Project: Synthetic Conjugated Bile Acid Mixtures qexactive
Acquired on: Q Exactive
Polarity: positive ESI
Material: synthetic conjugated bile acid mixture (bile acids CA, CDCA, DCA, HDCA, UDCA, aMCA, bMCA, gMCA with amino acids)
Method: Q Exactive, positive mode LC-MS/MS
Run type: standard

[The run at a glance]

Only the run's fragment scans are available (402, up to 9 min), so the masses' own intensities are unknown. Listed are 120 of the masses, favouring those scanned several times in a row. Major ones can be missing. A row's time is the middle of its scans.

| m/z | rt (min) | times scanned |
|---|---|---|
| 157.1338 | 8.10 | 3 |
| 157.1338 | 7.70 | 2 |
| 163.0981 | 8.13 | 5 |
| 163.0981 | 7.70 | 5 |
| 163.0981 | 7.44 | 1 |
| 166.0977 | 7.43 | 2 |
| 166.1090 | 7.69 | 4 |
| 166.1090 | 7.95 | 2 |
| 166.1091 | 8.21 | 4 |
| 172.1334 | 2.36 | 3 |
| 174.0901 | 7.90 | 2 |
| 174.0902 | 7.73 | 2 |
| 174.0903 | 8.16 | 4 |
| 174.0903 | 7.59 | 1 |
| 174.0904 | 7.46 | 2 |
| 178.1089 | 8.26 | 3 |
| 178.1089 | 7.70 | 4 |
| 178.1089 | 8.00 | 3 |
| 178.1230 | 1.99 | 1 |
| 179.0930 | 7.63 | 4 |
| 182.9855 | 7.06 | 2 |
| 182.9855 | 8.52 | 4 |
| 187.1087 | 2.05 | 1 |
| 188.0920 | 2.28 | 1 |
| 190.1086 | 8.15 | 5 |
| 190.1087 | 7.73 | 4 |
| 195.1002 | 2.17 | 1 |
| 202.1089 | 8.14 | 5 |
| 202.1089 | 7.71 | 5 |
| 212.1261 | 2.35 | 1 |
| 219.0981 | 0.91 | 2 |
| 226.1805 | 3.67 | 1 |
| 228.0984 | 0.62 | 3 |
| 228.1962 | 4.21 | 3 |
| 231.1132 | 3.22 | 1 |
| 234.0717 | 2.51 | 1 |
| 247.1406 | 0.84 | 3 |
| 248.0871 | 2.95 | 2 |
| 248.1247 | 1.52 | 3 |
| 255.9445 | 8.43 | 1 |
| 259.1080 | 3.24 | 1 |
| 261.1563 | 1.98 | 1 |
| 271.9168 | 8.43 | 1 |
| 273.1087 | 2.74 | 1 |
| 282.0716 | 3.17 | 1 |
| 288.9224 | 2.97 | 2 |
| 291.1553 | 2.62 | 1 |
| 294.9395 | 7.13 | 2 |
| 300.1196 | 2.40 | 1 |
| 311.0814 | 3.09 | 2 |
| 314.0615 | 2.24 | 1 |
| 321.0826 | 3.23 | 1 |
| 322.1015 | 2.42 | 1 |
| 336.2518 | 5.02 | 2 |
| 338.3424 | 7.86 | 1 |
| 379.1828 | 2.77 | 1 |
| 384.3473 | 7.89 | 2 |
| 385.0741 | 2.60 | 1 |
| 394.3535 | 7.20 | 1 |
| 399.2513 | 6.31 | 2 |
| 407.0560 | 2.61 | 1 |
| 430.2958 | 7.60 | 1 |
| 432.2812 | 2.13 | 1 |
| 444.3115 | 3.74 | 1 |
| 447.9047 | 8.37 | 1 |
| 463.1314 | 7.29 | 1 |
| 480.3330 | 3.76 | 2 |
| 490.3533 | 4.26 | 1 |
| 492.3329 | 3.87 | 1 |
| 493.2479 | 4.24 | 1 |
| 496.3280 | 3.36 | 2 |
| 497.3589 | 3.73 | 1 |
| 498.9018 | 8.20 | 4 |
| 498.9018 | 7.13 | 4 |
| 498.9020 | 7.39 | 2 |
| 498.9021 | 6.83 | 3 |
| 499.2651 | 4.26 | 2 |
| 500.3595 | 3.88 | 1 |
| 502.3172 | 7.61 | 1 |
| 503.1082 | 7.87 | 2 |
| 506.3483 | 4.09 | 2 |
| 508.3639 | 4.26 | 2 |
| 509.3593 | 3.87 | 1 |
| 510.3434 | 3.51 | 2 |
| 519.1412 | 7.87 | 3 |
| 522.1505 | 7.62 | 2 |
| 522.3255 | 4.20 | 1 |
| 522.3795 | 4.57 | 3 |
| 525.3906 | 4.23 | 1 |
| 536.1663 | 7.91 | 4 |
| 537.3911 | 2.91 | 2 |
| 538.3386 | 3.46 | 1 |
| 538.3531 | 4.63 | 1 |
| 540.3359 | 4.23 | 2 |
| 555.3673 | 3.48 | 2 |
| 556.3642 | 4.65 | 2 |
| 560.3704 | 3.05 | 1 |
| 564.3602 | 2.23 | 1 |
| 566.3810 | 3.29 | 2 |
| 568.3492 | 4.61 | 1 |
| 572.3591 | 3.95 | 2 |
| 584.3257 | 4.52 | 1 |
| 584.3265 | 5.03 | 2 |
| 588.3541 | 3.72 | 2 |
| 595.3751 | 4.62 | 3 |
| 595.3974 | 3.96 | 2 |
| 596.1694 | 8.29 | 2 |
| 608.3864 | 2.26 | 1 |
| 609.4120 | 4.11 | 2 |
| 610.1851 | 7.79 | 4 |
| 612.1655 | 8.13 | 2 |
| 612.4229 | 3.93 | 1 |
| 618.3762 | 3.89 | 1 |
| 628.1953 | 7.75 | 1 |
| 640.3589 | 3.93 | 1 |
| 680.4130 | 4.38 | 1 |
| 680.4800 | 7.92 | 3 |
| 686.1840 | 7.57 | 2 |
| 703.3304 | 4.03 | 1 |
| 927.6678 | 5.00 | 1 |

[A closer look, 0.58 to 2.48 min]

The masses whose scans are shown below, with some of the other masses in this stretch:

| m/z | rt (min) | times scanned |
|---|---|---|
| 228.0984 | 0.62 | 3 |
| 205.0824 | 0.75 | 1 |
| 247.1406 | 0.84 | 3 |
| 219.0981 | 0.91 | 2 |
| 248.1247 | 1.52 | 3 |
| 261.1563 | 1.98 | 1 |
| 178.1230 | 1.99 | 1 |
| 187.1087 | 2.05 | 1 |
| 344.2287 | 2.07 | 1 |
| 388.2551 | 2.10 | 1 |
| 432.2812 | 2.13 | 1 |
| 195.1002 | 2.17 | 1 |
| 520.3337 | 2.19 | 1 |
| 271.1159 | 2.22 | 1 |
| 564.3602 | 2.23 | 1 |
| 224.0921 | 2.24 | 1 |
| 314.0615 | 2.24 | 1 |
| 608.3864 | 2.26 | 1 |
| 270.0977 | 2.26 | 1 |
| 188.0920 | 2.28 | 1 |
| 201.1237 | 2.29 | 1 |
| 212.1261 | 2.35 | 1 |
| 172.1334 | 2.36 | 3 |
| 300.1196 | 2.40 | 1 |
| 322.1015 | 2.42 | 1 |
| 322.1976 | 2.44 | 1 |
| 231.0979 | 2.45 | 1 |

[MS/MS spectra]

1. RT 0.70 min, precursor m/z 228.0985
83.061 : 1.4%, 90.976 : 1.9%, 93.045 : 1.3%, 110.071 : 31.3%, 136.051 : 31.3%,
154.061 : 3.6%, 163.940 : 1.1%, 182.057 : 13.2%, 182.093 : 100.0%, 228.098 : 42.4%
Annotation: Ion C9H14N3O4+, likely [M+H]+ of C9H13N3O4; structure open. Likely class: Carboxylic acids and derivatives.
Ranked candidates for C9H13N3O4 [M+H]+: 3-hydroxypropionyl histidine, O=C(CCO)NC(Cc1cnc[nH]1)C(=O)O, p=0.05; CC(O)C(=O)NC(Cc1cnc[nH]1)C(=O)O (in silico), p=0.04; 2-(ethoxycarbonylamino)-3-(1H-imidazol-5-yl)propanoic acid, CCOC(=O)NC(Cc1cnc[nH]1)C(=O)O, p=0.04; not listed, p=0.87
Assigned peaks: 228.098 C9H14N3O4+ precursor; 182.093 C8H12N3O2+ loss of CH2O2; 136.051 C6H6N3O+ loss of C3H8O3; 110.071 C5H8N3+

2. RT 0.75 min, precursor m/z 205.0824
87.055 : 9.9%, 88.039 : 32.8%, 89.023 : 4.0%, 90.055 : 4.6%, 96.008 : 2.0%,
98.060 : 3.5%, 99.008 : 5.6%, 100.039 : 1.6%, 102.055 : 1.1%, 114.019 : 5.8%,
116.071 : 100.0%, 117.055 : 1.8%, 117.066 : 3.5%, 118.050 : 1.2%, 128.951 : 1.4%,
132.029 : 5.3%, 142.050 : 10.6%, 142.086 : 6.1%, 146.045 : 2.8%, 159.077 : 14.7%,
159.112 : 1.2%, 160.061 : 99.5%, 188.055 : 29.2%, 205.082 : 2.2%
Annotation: Ion C7H13N2O5+, likely [M+H]+ of C7H12N2O5; structure open. Likely class: Carboxylic acids and derivatives.
Ranked candidates for C7H12N2O5 [M+H]+: CC(O)C(=O)NC(CC(N)=O)C(=O)O (in silico), p=0.15; EOC-Asn, CCOC(=O)NC(CC(N)=O)C(=O)O, p=0.05; not listed, p=0.80
Assigned peaks: 205.082 C7H13N2O5+ precursor; 188.055 C7H10NO5+ loss of NH3; 160.061 C6H10NO4+ loss of CH3NO; 159.077 C6H11N2O3+ loss of CH2O2; 142.050 C6H8NO3+ loss of CH5NO2; 132.029 C4H6NO4+ loss of C3H7NO; 116.071 C5H10NO2+ loss of C2H3NO3; 114.019 C4H4NO3+ loss of C3H9NO2; 99.008 C4H3O3+; 90.055 C3H8NO2+; 88.039 C3H6NO2+; 87.055 C3H7N2O+

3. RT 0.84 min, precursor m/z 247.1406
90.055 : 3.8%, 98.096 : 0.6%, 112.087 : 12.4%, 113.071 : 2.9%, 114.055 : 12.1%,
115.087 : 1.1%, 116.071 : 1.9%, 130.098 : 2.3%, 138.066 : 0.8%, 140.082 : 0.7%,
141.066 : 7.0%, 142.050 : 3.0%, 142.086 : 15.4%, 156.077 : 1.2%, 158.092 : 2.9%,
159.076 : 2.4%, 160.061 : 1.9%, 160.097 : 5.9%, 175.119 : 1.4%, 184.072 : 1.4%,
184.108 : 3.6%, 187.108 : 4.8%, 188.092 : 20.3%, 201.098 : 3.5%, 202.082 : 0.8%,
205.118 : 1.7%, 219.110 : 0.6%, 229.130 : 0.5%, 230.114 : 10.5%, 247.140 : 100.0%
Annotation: Ion C9H19N4O4+, likely [M+H]+ of C9H18N4O4; structure open. Likely class: Carboxylic acids and derivatives.
Ranked candidates for C9H18N4O4 [M+H]+: CCOC(=O)NC(CCCN=C(N)N)C(=O)O, p=0.11; CC(O)C(=O)NC(CCCNC(=N)N)C(=O)O (in silico), p=0.04; 3-hydroxypropionyl arginine, N=C(NCCCC(N)C(=O)O)NC(=O)CCO, p=0.04; not listed, p=0.81
Assigned peaks: 247.140 C9H19N4O4+ precursor; 230.114 C9H16N3O4+ loss of NH3; 205.118 C8H17N2O4+ loss of CH2N2; 201.098 C7H13N4O3+ loss of C2H6O; 188.092 C8H14NO4+ loss of CH5N3; 187.108 C8H15N2O3+ loss of CH4N2O; 184.108 C8H14N3O2+ loss of CH5NO2; 184.072 C7H10N3O3+; 175.119 C6H15N4O2+ loss of C3H4O2; 160.097 C7H14NO3+ loss of C2H5N3O; 160.061 C6H10NO4+ loss of C3H9N3; 159.076 C6H11N2O3+ loss of C3H8N2O; 158.092 C6H12N3O2+ loss of C3H7NO2; 156.077 C6H10N3O2+ loss of C3H9NO2; 142.086 C7H12NO2+; 142.050 C6H8NO3+; 141.066 C6H9N2O2+; 130.098 C5H12N3O+; 116.071 C5H10NO2+; 115.087 C5H11N2O+; 114.055 C5H8NO2+; 113.071 C5H9N2O+; 112.087 C5H10N3+; 90.055 C3H8NO2+

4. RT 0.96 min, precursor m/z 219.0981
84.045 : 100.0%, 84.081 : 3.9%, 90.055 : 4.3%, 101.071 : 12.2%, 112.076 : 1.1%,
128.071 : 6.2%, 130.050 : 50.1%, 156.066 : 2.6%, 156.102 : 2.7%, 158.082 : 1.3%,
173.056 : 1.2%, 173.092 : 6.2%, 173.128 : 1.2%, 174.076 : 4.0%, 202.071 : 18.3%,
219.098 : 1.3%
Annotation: Ion C8H15N2O5+, likely [M+H]+ of C8H14N2O5; structure open. Likely class: Carboxylic acids and derivatives.
Ranked candidates for C8H14N2O5 [M+H]+: N-lactoylglutamine, CC(O)C(=O)NC(CCC(N)=O)C(=O)O, p=0.06; 5-amino-2-[[(1R)-1-carboxyethyl]amino]-5-oxopentanoic acid, CC(NC(CCC(N)=O)C(=O)O)C(=O)O, p=0.04; not listed, p=0.90
Assigned peaks: 219.098 C8H15N2O5+ precursor; 202.071 C8H12NO5+ loss of NH3; 173.092 C7H13N2O3+ loss of CH2O2; 130.050 C5H8NO3+ loss of C3H7NO2; 128.071 C6H10NO2+ loss of C2H5NO3; 101.071 C4H9N2O+; 90.055 C3H8NO2+; 84.045 C4H6NO+

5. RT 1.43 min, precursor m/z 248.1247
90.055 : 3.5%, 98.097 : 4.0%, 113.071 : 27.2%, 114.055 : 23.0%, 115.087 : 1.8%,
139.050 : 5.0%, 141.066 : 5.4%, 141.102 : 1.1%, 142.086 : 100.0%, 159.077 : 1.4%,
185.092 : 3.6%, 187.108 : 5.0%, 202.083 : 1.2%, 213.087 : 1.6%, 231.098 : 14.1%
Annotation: Ion C9H18N3O5+, likely [M+H]+ of C9H17N3O5; structure open. Likely class: Carboxylic acids and derivatives.
Ranked candidates for C9H17N3O5 [M+H]+: CC(NC(CCCNC(N)=O)C(=O)O)C(=O)O, p=0.26; CCOC(=O)NC(CCCNC(N)=O)C(=O)O (in silico), p=0.11; CC(O)C(=O)NC(CCCNC(N)=O)C(=O)O (in silico), p=0.03; not listed, p=0.60
Assigned peaks: 231.098 C9H15N2O5+ loss of NH3; 187.108 C8H15N2O3+ loss of CH3NO2; 142.086 C7H12NO2+; 141.066 C6H9N2O2+; 139.050 C6H7N2O2+; 114.055 C5H8NO2+; 113.071 C5H9N2O+

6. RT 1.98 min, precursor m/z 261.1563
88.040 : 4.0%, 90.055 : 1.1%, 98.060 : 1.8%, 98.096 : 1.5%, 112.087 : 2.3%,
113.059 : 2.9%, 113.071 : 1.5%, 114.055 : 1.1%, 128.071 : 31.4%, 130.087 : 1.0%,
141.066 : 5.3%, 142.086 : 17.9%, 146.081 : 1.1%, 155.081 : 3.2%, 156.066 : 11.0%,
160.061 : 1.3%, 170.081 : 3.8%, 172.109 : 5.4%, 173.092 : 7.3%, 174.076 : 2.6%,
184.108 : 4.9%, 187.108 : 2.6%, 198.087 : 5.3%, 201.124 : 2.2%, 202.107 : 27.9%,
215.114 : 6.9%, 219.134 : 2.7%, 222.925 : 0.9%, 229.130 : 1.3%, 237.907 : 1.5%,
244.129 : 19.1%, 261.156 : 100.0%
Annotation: Ion C10H21N4O4+, likely [M+H]+ of C10H20N4O4; structure open. Likely class: Carboxylic acids and derivatives.
Assigned peaks: 261.156 C10H21N4O4+ precursor; 244.129 C10H18N3O4+ loss of NH3; 229.130 C9H17N4O3+ loss of CH4O; 219.134 C9H19N2O4+ loss of CH2N2; 215.114 C8H15N4O3+ loss of C2H6O; 202.107 C9H16NO4+ loss of CH5N3; 201.124 C9H17N2O3+ loss of CH4N2O; 198.087 C8H12N3O3+; 187.108 C8H15N2O3+ loss of C2H6N2O; 184.108 C8H14N3O2+ loss of C2H7NO2; 174.076 C7H12NO4+ loss of C3H9N3; 173.092 C7H13N2O3+ loss of C3H8N2O; 172.109 C7H14N3O2+ loss of C3H7NO2; 170.081 C8H12NO3+ loss of C2H9N3O; 160.061 C6H10NO4+; 156.066 C7H10NO3+; 155.081 C7H11N2O2+; 142.086 C7H12NO2+; 141.066 C6H9N2O2+; 128.071 C6H10NO2+; 113.071 C5H9N2O+; 113.059 C6H9O2+; 112.087 C5H10N3+; 98.096 C6H12N+; 98.060 C5H8NO+; 88.040 C3H6NO2+

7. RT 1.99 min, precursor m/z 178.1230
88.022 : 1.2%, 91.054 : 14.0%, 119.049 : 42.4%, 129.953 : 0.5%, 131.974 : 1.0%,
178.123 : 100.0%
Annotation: The ion is C11H16NO+.
Ranked candidates for C11H16NO [M]+: trimethyl(phenacyl)azanium, C[N+](C)(C)CC(=O)c1ccccc1, p=0.15; (2-formylphenyl)methyl-trimethylazanium, C[N+](C)(C)Cc1ccccc1C=O, p=0.05; not listed, p=0.80
Assigned peaks: 178.123 C11H16NO+ precursor; 119.049 C8H7O+ loss of C3H9N; 91.054 C7H7+ loss of C4H9NO

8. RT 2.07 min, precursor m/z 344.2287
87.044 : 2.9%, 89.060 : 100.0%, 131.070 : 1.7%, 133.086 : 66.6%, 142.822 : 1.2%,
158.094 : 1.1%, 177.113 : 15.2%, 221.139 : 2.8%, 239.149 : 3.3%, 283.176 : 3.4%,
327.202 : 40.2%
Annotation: heptaethylene glycol, OCCOCCOCCOCCOCCOCCOCCO; C14H30O8, [M+NH4]+. No standard was run. Likely class: Organooxygen compounds.
Ranked candidates for C14H30O8 [M+NH4]+: heptaethylene glycol, OCCOCCOCCOCCOCCOCCOCCO, p=0.96; not listed, p=0.04
Assigned peaks: 327.202 C14H31O8+ loss of NH3; 177.113 C8H17O4+; 133.086 C6H13O3+; 89.060 C4H9O2+

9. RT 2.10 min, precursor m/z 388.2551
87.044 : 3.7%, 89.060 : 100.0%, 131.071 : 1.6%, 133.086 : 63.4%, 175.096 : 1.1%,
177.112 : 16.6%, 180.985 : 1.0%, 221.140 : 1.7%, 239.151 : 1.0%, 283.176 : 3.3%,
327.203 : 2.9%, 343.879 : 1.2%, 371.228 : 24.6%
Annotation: Octaethylene glycol, OCCOCCOCCOCCOCCOCCOCCOCCO; C16H34O9, [M+NH4]+. No standard was run. Likely class: Organooxygen compounds.
Ranked candidates for C16H34O9 [M+NH4]+: Octaethylene glycol, OCCOCCOCCOCCOCCOCCOCCOCCO, p=0.91; not listed, p=0.09
Assigned peaks: 371.228 C16H35O9+ loss of NH3; 177.112 C8H17O4+; 133.086 C6H13O3+; 89.060 C4H9O2+

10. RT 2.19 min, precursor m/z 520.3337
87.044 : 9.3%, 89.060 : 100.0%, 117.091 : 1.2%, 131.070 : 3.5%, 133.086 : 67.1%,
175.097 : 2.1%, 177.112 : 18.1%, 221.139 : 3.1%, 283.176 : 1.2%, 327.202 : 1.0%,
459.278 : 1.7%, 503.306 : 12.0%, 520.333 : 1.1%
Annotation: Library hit: undecaethylene glycol; C22H46O12; [M+NH4]+; OCCOCCOCCOCCOCCOCCOCCOCCOCCOCCOCCO. Isomers are not excluded. Belongs to Organic oxygen compounds > Organooxygen compounds.
Assigned peaks: 520.333 C22H50NO12+ precursor; 503.306 C22H47O12+ loss of NH3; 221.139 C10H21O5+; 177.112 C8H17O4+; 175.097 C8H15O4+; 133.086 C6H13O3+; 131.070 C6H11O3+; 89.060 C4H9O2+; 87.044 C4H7O2+

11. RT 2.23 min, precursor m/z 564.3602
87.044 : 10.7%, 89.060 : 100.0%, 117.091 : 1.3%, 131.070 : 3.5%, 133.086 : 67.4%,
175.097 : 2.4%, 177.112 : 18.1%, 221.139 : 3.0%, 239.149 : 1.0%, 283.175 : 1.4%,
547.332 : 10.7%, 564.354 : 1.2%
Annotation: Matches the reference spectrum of dodecaethylene glycol. Formula C24H50O13, ion [M+NH4]+, structure OCCOCCOCCOCCOCCOCCOCCOCCOCCOCCOCCOCCO. A positional isomer or stereoisomer could give the same spectrum. Belongs to Organic oxygen compounds > Organooxygen compounds.
Assigned peaks: 564.354 C24H54NO13+ precursor; 547.332 C24H51O13+ loss of NH3; 221.139 C10H21O5+; 177.112 C8H17O4+; 175.097 C8H15O4+; 133.086 C6H13O3+; 131.070 C6H11O3+; 117.091 C6H13O2+; 89.060 C4H9O2+; 87.044 C4H7O2+

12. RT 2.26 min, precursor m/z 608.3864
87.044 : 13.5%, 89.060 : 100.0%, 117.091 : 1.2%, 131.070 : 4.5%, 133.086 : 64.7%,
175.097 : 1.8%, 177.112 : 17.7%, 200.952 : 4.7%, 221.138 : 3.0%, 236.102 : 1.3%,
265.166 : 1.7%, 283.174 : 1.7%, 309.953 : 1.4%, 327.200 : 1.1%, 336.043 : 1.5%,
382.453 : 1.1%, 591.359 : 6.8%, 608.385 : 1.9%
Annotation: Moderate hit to HO-PEG13-OH, OCCOCCOCCOCCOCCOCCOCCOCCOCCOCCOCCOCCOCCO; C26H54O14 as [M+NH4]+. The formula is firmer than the structure.
Assigned peaks: 608.385 C26H58NO14+ precursor; 221.138 C10H21O5+; 177.112 C8H17O4+; 133.086 C6H13O3+; 117.091 C6H13O2+; 89.060 C4H9O2+; 87.044 C4H7O2+

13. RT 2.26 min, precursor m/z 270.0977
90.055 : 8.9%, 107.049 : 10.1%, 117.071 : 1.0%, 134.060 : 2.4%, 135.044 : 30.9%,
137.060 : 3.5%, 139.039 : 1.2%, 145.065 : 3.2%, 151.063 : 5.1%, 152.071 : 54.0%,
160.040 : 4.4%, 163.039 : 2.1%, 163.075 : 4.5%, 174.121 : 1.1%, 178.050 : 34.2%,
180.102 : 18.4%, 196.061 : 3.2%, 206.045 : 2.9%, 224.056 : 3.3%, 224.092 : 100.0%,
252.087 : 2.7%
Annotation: Ion C12H16NO6+, likely [M+H]+ of C12H15NO6; structure open. Likely class: Carboxylic acids and derivatives.
Ranked candidates for C12H15NO6 [M+H]+: O=C(CCc1ccc(O)c(O)c1)NC(CO)C(=O)O, p=0.07; CC(O)C(=O)NC(Cc1ccc(O)c(O)c1)C(=O)O (in silico), p=0.03; not listed, p=0.90
Assigned peaks: 224.092 C11H14NO4+ loss of CH2O2; 180.102 C10H14NO2+ loss of C2H2O4; 178.050 C9H8NO3+ loss of C3H8O3; 163.075 C10H11O2+; 160.040 C9H6NO2+; 152.071 C8H10NO2+; 135.044 C8H7O2+; 107.049 C7H7O+; 90.055 C3H8NO2+

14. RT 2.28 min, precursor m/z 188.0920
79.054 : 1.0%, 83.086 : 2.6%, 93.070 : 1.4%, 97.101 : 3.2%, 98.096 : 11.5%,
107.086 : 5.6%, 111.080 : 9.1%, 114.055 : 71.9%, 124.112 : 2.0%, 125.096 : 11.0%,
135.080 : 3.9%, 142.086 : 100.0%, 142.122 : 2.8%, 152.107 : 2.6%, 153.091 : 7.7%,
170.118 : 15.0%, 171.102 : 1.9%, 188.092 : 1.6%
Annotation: Ion C8H14NO4+, likely [M+H]+ of C8H13NO4; structure open.
Assigned peaks: 188.092 C8H14NO4+ precursor; 142.086 C7H12NO2+ loss of CH2O2; 114.055 C5H8NO2+ loss of C3H6O2; 111.080 C7H11O+ loss of CH3NO3; 98.096 C6H12N+ loss of C2H2O4

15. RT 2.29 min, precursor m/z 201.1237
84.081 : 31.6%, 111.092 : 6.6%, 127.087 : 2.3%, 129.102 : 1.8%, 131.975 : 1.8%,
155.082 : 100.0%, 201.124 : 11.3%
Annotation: The ion is C9H17N2O3+.
Assigned peaks: 201.124 C9H17N2O3+ precursor; 155.082 C7H11N2O2+ loss of C2H6O; 111.092 C6H11N2+ loss of C3H6O3; 84.081 C5H10N+

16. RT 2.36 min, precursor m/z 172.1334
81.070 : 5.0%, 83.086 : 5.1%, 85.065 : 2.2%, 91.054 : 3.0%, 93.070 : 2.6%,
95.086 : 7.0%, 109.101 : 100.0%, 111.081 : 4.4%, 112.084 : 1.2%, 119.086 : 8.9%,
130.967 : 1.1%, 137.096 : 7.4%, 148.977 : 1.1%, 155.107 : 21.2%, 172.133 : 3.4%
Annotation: Ion C9H18NO2+, likely [M+NH4]+ of C9H14O2; structure open.
Assigned peaks: 172.133 C9H18NO2+ precursor; 155.107 C9H15O2+ loss of NH3; 137.096 C9H13O+ loss of H2O + NH3; 119.086 C9H11+ loss of 2 H2O + NH3; 111.081 C7H11O+ loss of C2H7NO; 109.101 C8H13+ loss of CH5NO2; 95.086 C7H11+ loss of C2H7NO2; 83.086 C6H11+ loss of C3H7NO2; 81.070 C6H9+ loss of C3H9NO2

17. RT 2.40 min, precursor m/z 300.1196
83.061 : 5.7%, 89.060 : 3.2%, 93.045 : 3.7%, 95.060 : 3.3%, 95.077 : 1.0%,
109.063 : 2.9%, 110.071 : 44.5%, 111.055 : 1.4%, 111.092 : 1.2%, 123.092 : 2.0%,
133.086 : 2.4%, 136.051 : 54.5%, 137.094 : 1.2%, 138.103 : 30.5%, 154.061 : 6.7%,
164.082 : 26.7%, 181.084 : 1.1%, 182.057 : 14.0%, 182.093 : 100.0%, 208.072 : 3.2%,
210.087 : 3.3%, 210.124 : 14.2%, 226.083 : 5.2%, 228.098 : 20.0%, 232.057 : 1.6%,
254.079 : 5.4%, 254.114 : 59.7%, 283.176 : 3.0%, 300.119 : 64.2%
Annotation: Ion C12H18N3O6+, likely [M+H]+ of C12H17N3O6; structure open. Likely class: Carboxylic acids and derivatives.
Assigned peaks: 300.119 C12H18N3O6+ precursor; 254.114 C11H16N3O4+ loss of CH2O2; 228.098 C9H14N3O4+ loss of C3H4O2; 226.083 C9H12N3O4+ loss of C3H6O2; 210.124 C10H16N3O2+ loss of C2H2O4; 182.093 C8H12N3O2+; 182.057 C7H8N3O3+; 164.082 C8H10N3O+; 154.061 C6H8N3O2+; 138.103 C7H12N3+; 136.051 C6H6N3O+; 110.071 C5H8N3+; 83.061 C4H7N2+

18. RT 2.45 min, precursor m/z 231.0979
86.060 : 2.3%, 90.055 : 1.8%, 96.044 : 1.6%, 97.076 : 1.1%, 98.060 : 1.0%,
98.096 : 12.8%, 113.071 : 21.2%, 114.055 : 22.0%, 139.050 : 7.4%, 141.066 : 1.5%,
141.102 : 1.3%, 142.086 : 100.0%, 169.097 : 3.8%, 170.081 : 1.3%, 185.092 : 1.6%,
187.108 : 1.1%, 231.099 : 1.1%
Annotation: The ion is C9H15N2O5+. Likely class: Carboxylic acids and derivatives.
Assigned peaks: 231.099 C9H15N2O5+ precursor; 142.086 C7H12NO2+ loss of C2H3NO3; 139.050 C6H7N2O2+ loss of C3H8O3; 114.055 C5H8NO2+; 113.071 C5H9N2O+; 98.096 C6H12N+

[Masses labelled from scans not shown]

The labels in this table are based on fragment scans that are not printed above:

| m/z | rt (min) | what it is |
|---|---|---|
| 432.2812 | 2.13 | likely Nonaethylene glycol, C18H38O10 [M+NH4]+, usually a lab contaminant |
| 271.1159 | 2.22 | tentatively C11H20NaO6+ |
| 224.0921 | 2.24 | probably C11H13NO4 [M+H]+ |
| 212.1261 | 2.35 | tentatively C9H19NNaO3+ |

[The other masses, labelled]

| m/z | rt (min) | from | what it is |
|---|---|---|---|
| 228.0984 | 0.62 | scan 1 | probably C9H13N3O4 [M+H]+ |
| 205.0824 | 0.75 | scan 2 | probably C7H12N2O5 [M+H]+ |
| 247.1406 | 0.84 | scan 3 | probably C9H18N4O4 [M+H]+ |
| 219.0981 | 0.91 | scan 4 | probably C8H14N2O5 [M+H]+ |
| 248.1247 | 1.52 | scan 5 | probably C9H17N3O5 [M+H]+ |
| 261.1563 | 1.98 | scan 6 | probably C10H20N4O4 [M+H]+ |
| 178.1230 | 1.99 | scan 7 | C11H16NO+ |
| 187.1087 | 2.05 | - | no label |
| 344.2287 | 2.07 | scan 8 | heptaethylene glycol, C14H30O8 [M+NH4]+, usually a lab contaminant |
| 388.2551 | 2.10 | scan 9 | Octaethylene glycol, C16H34O9 [M+NH4]+, usually a lab contaminant |
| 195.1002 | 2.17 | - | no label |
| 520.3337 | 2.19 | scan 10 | putatively undecaethylene glycol, C22H46O12 [M+NH4]+, usually a lab contaminant |
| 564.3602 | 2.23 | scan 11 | putatively dodecaethylene glycol, C24H50O13 [M+NH4]+, usually a lab contaminant |
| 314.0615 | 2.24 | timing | probably [M+2Na-H]+ of the molecule that gives 270.0977 (C12H15NO6) |
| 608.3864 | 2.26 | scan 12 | tentatively HO-PEG13-OH or an isomer, C26H54O14 [M+NH4]+, usually a lab contaminant |
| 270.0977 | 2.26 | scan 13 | probably C12H15NO6 [M+H]+ |
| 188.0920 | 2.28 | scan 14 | probably C8H13NO4 [M+H]+ |
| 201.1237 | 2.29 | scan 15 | C9H17N2O3+ |
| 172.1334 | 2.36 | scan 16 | probably C9H14O2 [M+NH4]+ |
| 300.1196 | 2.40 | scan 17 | probably C12H17N3O6 [M+H]+ |
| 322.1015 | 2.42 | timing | probably [M+Na]+ of the molecule that gives 300.1196 (C12H17N3O6) |
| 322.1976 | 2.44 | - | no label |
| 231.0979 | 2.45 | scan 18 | C9H15N2O5+ |

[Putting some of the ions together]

- At 2.26 min, 2 masses probably come from one molecule, C12H15NO6: 270.0977 [M+H]+ and 314.0615 [M+2Na-H]+.
- At 2.40 min, 2 masses probably come from one molecule, C12H17N3O6: 300.1196 [M+H]+ and 322.1015 [M+Na]+.